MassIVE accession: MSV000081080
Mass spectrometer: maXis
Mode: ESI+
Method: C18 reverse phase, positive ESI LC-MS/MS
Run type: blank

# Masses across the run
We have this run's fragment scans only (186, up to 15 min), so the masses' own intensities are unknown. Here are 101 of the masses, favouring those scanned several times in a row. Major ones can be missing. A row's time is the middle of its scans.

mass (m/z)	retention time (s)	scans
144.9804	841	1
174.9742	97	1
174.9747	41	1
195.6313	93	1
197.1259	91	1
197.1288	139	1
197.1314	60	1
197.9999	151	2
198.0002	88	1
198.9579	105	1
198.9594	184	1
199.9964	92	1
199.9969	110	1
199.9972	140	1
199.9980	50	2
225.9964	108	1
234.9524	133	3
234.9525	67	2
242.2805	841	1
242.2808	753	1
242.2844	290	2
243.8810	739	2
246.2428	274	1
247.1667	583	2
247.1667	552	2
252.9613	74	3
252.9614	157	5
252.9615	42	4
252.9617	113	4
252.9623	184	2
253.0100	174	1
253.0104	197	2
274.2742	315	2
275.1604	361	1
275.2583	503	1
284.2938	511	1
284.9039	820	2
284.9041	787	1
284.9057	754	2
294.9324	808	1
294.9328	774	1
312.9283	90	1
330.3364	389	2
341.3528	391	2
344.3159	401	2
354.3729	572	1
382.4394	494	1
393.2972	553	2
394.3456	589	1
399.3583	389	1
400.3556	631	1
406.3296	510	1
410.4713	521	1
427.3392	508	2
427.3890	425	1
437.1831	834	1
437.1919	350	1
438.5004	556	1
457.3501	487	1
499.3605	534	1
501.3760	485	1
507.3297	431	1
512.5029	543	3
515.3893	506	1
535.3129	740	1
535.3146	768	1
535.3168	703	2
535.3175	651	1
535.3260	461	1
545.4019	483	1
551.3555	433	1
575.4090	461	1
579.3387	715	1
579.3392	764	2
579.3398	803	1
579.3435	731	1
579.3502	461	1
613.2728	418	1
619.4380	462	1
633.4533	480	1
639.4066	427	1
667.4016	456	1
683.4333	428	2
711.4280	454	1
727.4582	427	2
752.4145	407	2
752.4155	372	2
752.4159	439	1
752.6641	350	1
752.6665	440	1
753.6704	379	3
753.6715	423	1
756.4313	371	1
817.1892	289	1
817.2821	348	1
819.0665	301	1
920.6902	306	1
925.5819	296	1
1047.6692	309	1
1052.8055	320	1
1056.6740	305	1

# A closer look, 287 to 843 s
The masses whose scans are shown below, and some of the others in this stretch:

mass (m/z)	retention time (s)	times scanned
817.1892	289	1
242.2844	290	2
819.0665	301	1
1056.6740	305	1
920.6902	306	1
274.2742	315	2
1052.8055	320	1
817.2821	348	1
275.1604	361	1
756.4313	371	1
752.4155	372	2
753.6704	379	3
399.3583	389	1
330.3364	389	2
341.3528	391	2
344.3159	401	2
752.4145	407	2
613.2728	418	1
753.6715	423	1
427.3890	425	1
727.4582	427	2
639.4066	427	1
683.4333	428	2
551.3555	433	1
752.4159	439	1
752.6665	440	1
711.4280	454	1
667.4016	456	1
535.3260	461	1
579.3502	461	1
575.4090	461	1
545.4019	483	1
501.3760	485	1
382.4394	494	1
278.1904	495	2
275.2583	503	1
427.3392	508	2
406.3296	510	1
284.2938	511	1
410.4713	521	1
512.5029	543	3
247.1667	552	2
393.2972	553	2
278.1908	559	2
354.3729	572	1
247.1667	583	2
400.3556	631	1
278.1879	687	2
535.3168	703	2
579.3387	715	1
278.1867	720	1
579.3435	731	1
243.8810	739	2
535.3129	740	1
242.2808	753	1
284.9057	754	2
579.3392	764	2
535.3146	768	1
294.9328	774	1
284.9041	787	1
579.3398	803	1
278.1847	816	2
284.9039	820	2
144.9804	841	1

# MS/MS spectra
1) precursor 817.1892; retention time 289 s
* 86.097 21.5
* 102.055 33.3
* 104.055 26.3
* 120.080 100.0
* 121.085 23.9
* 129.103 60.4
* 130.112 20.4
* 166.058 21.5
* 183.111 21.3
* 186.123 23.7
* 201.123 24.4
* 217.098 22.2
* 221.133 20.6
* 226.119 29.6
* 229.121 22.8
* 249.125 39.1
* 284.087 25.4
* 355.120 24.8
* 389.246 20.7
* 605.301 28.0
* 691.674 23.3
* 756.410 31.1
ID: Small ions: 129.103 C6H13N2O+, 120.080 C8H10N+, 102.055 C4H8NO2+, 86.097 C5H12N+.

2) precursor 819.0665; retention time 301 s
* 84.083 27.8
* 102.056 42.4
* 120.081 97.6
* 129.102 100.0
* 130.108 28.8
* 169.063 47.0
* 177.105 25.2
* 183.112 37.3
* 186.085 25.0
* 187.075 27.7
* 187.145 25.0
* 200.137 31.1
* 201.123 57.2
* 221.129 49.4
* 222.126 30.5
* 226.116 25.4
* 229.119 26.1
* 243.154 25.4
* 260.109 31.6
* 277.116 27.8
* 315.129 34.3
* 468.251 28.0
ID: Small ions: 129.102 C6H13N2O+, 120.081 C8H10N+, 102.056 C4H8NO2+.

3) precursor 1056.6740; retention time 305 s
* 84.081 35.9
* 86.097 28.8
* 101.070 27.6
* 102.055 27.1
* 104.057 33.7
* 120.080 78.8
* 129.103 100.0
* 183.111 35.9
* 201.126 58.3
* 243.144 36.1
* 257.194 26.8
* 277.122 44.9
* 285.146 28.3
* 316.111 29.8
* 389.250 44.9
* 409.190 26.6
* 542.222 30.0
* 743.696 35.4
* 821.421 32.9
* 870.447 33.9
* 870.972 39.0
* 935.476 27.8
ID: Small ions: 129.103 C6H13N2O+, 120.080 C8H10N+, 102.055 C4H8NO2+, 86.097 C5H12N+, 84.081 C5H10N+.

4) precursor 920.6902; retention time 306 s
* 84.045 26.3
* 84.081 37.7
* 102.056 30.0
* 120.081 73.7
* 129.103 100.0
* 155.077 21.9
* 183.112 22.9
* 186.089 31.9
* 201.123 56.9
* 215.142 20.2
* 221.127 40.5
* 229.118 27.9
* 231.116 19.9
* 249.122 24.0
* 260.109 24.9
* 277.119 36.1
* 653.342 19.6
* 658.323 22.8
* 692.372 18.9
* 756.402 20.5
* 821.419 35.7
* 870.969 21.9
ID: Small ions: 129.103 C6H13N2O+, 120.081 C8H10N+, 84.081 C5H10N+, 84.045 C4H6NO+.

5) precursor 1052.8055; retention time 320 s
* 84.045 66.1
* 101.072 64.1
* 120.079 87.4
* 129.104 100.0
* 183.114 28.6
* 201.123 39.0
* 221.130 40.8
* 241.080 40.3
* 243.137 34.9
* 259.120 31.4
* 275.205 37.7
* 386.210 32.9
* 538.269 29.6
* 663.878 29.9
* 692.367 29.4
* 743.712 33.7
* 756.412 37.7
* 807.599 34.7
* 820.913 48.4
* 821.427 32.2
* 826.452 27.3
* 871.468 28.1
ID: Small ions: 101.072 C4H9N2O+, 84.045 C4H6NO+.

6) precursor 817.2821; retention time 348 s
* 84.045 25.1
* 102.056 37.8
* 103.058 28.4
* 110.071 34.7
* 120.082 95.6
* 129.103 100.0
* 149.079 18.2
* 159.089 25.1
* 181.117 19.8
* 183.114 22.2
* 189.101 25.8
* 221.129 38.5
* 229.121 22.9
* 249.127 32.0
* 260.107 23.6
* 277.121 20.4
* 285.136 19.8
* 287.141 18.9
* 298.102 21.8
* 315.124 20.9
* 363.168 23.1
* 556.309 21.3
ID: Small ions: 129.103 C6H13N2O+, 120.082 C8H10N+, 110.071 C5H8N3+, 102.056 C4H8NO2+, 84.045 C4H6NO+.

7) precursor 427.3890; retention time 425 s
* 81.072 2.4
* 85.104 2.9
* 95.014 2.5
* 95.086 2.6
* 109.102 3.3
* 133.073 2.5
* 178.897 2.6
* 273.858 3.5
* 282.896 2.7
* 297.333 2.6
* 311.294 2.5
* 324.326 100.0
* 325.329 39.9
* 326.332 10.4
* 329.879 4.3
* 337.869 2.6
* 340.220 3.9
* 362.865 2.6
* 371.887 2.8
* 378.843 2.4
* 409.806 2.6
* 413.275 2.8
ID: Ion C25H51N2O3+, likely [M+H]+ of C25H50N2O3; structure open. This scan alone may not settle the call.
Annotated peaks: m/z 324.326 C21H42NO+
Chance of each structure for C25H50N2O3 [M+H]+: carboxymethyl-dimethyl-[3-(octadecanoylamino)propyl]azanium, CCCCCCCCCCCCCCCCCC(=O)NCCC[N+](C)(C)CC(=O)[O-]: 0.35; CC(C)CCCCCCCCCCCCCCC(=O)NCCC[N+](C)(C)CC(=O)[O-]: 0.08; other: 0.57

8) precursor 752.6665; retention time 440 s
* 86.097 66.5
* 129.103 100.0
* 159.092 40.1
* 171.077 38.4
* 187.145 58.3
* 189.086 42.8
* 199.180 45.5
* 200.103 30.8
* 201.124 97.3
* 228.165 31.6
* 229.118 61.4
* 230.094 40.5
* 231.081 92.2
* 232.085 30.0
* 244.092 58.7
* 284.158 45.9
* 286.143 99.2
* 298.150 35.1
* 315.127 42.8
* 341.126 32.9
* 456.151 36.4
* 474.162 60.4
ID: Small ions: 171.077 C7H11N2O3+, 159.092 C10H11N2+, 86.097 C5H12N+.

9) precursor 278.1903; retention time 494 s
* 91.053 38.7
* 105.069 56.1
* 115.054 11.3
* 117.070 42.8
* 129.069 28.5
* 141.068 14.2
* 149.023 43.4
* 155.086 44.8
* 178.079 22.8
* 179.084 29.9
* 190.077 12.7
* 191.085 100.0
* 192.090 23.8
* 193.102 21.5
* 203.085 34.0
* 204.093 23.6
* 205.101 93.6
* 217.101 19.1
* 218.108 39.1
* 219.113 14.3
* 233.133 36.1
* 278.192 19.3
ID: Ion formula C20H24N+; adduct and structure open. Likely class: Dibenzocycloheptenes. This scan alone may not settle the call.
Annotated peaks: m/z 105.069 C8H9+; m/z 115.054 C9H7+; m/z 117.070 C9H9+; m/z 129.069 C10H9+; m/z 155.086 C12H11+; m/z 178.079 C14H10+•; m/z 191.085 C15H11+; m/z 193.102 C15H13+; m/z 205.101 C16H13+; m/z 233.133 C18H17+; m/z 278.192 C20H24N+ precursor

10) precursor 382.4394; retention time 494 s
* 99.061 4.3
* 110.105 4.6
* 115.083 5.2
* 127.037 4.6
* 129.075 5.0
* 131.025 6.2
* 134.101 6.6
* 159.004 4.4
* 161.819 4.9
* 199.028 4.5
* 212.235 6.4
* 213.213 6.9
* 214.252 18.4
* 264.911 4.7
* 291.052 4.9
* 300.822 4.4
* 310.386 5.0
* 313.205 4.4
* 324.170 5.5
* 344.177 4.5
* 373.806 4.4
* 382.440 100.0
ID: Tentative composition C26H56N+. This scan alone may not settle the call.

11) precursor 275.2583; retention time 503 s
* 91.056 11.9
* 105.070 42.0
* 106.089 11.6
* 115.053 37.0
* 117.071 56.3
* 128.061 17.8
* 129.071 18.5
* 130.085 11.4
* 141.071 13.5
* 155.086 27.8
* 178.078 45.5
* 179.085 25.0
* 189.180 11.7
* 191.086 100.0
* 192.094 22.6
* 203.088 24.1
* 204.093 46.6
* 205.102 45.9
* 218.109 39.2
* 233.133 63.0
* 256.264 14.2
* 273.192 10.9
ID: No annotation.

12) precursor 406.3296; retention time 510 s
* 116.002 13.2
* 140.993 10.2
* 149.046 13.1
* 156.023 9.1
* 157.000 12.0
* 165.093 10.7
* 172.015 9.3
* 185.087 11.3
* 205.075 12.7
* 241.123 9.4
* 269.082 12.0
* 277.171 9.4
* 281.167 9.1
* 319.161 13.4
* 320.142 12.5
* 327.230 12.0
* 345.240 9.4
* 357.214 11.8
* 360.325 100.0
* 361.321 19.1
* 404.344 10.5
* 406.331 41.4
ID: Tentative composition C23H45NNaO3+. This ion alone may not settle the call.

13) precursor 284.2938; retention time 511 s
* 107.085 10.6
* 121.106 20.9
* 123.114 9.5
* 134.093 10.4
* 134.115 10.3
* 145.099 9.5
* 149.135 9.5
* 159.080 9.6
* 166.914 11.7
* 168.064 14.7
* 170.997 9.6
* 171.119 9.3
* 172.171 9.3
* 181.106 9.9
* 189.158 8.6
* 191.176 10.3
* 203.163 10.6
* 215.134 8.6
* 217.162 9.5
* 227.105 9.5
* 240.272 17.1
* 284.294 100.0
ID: Tentative composition C18H38NO+. This scan alone may not settle the call.

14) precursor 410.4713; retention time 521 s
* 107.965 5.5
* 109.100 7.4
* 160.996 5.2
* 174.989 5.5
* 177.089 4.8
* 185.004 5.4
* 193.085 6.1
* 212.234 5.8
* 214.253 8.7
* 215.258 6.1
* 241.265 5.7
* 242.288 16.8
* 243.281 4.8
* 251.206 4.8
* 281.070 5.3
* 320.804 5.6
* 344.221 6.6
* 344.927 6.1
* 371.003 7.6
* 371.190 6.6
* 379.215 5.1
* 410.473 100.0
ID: Tentative composition C28H60N+. This scan alone may not settle the call.

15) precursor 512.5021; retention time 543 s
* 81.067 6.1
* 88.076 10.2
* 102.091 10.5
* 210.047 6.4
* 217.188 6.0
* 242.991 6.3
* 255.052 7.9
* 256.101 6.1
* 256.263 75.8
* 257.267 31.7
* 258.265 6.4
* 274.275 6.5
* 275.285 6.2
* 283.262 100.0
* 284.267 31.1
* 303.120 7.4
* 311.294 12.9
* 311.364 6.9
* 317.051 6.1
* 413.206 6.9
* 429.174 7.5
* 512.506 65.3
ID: Ion formula C32H66NO3+; adduct and structure open. This scan alone may not settle the call.

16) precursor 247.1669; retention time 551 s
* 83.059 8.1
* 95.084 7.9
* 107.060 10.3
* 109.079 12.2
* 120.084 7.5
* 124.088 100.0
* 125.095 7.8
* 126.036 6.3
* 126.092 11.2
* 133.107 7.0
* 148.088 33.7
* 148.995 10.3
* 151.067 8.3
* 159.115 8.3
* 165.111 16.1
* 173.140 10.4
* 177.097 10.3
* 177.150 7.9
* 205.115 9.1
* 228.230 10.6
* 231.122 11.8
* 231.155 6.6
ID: Tentative composition C12H19N6+.
Annotated peaks: m/z 107.060 C6H7N2+; m/z 124.088 C6H10N3+; m/z 148.088 C8H10N3+

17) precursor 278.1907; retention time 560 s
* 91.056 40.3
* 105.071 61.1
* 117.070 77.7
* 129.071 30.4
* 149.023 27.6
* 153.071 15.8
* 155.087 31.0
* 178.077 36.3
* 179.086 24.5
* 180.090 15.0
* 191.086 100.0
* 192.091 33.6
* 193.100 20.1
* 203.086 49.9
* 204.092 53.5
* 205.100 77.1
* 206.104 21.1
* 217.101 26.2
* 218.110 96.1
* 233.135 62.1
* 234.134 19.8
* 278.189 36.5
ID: Ion formula C20H24N+; adduct and structure open. This scan alone may not settle the call.

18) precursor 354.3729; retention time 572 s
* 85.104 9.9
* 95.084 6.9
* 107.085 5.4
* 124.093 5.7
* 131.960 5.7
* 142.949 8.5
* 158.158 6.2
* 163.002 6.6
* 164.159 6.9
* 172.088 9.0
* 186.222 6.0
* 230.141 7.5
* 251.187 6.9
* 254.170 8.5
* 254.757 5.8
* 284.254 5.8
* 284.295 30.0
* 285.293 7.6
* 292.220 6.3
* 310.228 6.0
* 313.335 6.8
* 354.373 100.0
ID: Tentative composition C23H48NO+. This scan alone may not settle the call.

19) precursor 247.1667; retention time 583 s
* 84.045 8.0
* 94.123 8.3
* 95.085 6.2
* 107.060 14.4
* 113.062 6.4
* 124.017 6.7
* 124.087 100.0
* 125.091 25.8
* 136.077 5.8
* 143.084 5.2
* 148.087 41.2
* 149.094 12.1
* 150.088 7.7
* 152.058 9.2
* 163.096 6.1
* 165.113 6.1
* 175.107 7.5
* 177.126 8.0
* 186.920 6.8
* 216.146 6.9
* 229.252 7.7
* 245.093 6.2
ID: Ion formula C12H19N6+; adduct and structure open. This scan alone may not settle the call.
Annotated peaks: m/z 95.085 C7H11+; m/z 107.060 C6H7N2+; m/z 124.087 C6H10N3+; m/z 148.087 C8H10N3+; m/z 165.113 C8H13N4+

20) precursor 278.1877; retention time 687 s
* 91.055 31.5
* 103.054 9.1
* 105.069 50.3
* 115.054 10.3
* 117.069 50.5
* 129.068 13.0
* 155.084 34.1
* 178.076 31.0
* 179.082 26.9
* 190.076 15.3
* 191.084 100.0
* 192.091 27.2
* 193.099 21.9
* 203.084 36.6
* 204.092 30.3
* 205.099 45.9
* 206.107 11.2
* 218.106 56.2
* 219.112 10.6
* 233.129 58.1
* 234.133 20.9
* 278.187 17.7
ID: Precursor loses C2H7N to 233.129. Small ions: 115.054 C9H7+, 105.069 C8H9+, 103.054 C8H7+, 91.055 C7H7+.

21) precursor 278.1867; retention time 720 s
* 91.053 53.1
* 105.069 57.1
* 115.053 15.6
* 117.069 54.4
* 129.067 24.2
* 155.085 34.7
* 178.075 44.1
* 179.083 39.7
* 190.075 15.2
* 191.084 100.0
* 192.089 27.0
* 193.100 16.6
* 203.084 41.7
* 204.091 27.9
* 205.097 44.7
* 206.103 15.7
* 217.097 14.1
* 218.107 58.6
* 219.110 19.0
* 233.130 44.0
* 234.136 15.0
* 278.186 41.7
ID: Precursor loses C2H7N to 233.130.

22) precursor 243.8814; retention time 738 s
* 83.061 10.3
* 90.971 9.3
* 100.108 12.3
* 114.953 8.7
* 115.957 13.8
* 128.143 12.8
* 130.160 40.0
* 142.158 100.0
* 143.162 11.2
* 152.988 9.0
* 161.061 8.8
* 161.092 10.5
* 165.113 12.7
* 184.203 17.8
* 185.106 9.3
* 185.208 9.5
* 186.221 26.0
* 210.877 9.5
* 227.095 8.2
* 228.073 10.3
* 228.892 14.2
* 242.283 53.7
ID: Not annotated.

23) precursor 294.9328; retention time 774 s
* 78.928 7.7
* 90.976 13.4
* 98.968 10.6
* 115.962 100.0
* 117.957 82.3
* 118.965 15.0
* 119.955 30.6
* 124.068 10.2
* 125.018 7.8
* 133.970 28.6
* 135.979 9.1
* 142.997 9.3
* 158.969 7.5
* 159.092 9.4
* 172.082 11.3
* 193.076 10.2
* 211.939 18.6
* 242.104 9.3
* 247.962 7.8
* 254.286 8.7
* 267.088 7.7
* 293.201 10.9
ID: Likely inorganic or metal-containing ion.

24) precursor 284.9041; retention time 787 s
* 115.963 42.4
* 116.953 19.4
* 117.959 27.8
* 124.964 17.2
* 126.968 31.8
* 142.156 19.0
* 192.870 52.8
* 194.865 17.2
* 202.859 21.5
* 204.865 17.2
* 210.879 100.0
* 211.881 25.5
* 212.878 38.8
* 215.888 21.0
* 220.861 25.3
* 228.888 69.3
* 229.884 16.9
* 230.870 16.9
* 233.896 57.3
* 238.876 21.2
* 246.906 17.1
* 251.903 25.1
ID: Likely inorganic or metal-containing ion.

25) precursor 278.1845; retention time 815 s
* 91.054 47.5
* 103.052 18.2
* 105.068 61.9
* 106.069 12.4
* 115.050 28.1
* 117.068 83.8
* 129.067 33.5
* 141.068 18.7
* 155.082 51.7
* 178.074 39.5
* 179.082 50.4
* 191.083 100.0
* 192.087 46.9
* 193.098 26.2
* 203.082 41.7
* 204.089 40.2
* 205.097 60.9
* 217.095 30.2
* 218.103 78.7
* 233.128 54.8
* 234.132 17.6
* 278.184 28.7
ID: Small ions: 155.082 C7H11N2O2+, 115.050 C4H7N2O2+, 91.054 C7H7+.

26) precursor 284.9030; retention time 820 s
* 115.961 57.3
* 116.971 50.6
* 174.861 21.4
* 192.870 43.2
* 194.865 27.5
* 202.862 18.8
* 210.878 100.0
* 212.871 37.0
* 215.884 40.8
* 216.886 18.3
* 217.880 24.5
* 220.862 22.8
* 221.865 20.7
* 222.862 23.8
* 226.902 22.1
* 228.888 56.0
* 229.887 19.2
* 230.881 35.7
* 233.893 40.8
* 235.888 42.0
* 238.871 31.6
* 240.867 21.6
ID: Likely inorganic or metal-containing ion.

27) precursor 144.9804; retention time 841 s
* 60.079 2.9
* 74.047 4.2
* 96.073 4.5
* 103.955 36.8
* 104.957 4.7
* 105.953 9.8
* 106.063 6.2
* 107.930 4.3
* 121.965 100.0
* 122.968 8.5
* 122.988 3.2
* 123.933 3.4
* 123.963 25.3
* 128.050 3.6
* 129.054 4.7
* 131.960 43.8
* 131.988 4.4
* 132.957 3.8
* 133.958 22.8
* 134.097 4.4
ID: Likely inorganic or metal-containing ion.

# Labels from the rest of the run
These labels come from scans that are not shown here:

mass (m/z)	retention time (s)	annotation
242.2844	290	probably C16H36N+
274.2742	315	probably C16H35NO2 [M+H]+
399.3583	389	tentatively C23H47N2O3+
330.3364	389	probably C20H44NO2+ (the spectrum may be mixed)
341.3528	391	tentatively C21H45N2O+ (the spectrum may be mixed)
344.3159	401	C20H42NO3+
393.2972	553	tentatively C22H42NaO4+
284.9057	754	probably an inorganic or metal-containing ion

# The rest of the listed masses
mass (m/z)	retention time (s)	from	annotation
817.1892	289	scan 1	unknown
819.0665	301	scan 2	unknown
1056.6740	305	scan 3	unknown
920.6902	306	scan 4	unknown
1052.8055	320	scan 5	unknown
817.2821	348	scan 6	unknown
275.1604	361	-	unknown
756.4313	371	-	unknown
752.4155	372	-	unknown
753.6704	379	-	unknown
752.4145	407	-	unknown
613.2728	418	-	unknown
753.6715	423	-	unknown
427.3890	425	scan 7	probably C25H50N2O3 [M+H]+
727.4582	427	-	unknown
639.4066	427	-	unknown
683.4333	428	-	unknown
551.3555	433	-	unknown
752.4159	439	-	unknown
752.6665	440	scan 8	unknown
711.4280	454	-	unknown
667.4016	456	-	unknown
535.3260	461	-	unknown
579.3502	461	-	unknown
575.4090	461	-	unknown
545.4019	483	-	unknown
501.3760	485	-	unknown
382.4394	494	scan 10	tentatively C26H56N+
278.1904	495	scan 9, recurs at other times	probably C20H24N+ (perhaps background, or a peak's tail)
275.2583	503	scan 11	unknown
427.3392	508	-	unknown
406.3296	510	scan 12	tentatively C23H45NNaO3+
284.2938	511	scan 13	tentatively C18H38NO+
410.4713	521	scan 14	tentatively C28H60N+
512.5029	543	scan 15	probably C32H66NO3+
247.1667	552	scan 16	tentatively C12H19N6+
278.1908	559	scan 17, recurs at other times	probably C20H24N+ (perhaps background, or a peak's tail)
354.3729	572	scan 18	tentatively C23H48NO+
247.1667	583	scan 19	probably C12H19N6+
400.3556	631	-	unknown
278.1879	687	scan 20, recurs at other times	unknown (perhaps background, or a peak's tail)
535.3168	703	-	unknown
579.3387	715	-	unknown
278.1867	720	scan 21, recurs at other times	unknown (perhaps background, or a peak's tail)
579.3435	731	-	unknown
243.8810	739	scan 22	unknown
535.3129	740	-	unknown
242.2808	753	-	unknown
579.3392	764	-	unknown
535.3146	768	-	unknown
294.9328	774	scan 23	probably an inorganic or metal-containing ion
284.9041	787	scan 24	probably an inorganic or metal-containing ion
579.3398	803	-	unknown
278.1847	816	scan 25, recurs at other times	unknown (perhaps background, or a peak's tail)
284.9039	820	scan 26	probably an inorganic or metal-containing ion
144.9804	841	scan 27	probably an inorganic or metal-containing ion